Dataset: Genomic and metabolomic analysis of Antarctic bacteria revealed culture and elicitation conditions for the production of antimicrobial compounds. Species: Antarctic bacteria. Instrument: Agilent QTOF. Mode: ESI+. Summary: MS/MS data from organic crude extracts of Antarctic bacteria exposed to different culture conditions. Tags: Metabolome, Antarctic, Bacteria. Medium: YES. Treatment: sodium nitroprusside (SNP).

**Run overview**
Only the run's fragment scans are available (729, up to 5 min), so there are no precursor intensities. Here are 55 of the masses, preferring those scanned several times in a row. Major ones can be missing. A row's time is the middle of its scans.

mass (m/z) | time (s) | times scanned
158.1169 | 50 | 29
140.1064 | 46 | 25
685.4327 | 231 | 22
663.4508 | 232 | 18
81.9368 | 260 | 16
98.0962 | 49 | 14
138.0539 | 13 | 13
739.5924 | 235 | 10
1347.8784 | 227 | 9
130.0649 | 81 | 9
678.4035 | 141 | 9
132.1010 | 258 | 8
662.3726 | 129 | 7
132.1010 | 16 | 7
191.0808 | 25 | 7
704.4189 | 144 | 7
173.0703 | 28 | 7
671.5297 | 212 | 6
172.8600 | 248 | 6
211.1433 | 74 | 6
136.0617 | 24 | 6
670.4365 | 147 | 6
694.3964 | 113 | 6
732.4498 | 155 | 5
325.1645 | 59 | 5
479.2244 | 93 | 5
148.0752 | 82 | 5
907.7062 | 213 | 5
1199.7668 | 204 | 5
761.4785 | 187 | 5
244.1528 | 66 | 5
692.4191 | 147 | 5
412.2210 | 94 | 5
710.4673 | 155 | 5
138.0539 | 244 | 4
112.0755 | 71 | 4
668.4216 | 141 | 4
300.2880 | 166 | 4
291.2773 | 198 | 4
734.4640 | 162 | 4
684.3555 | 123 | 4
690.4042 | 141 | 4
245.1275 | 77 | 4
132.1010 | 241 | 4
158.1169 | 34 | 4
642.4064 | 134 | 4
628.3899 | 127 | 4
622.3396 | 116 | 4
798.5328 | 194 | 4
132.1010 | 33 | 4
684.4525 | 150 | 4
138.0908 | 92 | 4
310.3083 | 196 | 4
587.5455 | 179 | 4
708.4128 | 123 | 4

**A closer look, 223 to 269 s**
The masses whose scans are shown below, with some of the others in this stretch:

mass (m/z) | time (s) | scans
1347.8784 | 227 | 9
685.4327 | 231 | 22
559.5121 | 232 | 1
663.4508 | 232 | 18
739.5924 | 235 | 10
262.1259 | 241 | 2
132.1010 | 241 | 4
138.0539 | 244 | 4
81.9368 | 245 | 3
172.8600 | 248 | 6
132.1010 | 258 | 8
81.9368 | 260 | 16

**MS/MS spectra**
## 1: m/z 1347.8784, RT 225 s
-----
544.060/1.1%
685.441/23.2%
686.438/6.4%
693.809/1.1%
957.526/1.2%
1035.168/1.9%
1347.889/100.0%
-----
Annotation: Composition C84H126NaO8P2+; not identified further. This ion alone may not settle the call.

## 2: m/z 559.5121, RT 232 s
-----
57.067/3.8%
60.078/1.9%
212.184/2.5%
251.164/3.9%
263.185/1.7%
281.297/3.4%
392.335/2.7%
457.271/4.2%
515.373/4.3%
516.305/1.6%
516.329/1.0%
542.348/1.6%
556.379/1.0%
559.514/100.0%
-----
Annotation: Composition C34H68N2NaO2+; not identified further. This ion alone may not settle the call.

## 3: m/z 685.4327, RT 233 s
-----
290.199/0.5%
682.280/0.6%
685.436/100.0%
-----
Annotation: Composition C42H63NaO4P+; not identified further. This ion alone may not settle the call.

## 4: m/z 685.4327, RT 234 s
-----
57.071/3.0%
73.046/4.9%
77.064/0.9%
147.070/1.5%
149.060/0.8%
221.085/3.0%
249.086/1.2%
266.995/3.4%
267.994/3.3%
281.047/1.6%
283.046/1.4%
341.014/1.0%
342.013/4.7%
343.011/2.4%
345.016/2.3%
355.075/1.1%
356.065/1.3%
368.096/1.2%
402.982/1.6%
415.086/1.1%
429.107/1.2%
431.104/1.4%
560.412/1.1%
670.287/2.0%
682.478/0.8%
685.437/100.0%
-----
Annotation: Composition C42H63NaO4P+; not identified further. This ion alone may not settle the call.

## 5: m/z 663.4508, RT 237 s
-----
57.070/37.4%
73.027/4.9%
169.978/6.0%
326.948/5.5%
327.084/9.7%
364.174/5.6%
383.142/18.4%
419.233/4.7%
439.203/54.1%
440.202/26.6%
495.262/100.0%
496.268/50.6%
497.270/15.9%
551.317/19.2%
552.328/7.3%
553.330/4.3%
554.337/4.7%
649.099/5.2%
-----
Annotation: Low-mass fragments fit 57.070 C4H9+. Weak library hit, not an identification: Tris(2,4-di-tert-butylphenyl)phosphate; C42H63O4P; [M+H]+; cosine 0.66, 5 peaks.

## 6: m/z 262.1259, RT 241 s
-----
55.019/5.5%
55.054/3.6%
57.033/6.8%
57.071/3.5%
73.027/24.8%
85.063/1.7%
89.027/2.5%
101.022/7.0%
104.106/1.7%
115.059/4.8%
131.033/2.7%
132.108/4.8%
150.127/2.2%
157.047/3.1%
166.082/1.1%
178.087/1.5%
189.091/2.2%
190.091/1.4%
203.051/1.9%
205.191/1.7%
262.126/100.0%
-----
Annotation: Ion formula probably C11H20NO6+. This scan alone may not settle the call. Estimated probability 0.82.
Peak assignments: m/z 55.019 C3H3O+; m/z 55.054 C4H7+; m/z 57.033 C3H5O+; m/z 73.027 C3H5O2+; m/z 85.063 C5H9O+; m/z 101.022 C4H5O3+; m/z 104.106 C5H14NO+; m/z 131.033 C5H7O4+; m/z 150.127 C10H16N+; m/z 178.087 C10H12NO2+; m/z 262.126 C11H20NO6+ precursor

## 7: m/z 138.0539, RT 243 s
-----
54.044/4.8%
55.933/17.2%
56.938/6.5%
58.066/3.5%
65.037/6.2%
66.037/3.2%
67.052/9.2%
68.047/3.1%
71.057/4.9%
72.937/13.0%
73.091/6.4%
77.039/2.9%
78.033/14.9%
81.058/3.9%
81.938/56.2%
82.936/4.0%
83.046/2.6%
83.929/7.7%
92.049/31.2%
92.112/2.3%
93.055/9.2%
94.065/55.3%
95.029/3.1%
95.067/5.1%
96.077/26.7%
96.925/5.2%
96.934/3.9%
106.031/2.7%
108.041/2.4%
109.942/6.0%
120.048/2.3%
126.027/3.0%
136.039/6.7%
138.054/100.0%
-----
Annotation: Ion formula probably C7H8NO2+.

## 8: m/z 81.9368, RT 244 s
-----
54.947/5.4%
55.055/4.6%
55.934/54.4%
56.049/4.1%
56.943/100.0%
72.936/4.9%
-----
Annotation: Likely inorganic or metal-containing ion. Estimated probability 0.80.

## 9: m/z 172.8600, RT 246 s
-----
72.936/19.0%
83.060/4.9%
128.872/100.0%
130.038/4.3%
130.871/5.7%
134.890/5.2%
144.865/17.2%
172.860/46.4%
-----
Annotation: Likely inorganic or metal-containing ion. Estimated probability 0.80.

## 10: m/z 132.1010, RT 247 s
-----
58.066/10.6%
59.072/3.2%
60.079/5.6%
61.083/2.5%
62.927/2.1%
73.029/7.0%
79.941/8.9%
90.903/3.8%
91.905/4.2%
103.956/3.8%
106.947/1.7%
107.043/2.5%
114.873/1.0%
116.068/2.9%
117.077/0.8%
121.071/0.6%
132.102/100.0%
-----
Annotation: C6H14NO2+; most likely C6H13NO2 as [M+H]+. No structure assigned.

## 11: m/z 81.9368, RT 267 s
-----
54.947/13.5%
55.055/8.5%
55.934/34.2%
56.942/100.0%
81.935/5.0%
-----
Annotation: Likely inorganic or metal-containing ion. Estimated probability 0.80.

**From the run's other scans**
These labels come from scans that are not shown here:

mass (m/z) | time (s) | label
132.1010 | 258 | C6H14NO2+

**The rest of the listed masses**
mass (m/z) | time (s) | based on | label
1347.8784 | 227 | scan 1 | probably C84H126NaO8P2+
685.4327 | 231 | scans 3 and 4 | probably C42H63NaO4P+
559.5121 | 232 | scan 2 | probably C34H68N2NaO2+
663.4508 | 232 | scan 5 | unassigned
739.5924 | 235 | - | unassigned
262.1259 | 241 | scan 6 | tentatively C11H20NO6+
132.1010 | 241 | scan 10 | probably C6H13NO2 [M+H]+
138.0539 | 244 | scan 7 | tentatively C7H8NO2+
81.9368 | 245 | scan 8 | probably an inorganic or metal-containing ion
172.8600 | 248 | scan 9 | probably an inorganic or metal-containing ion
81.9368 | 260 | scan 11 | probably an inorganic or metal-containing ion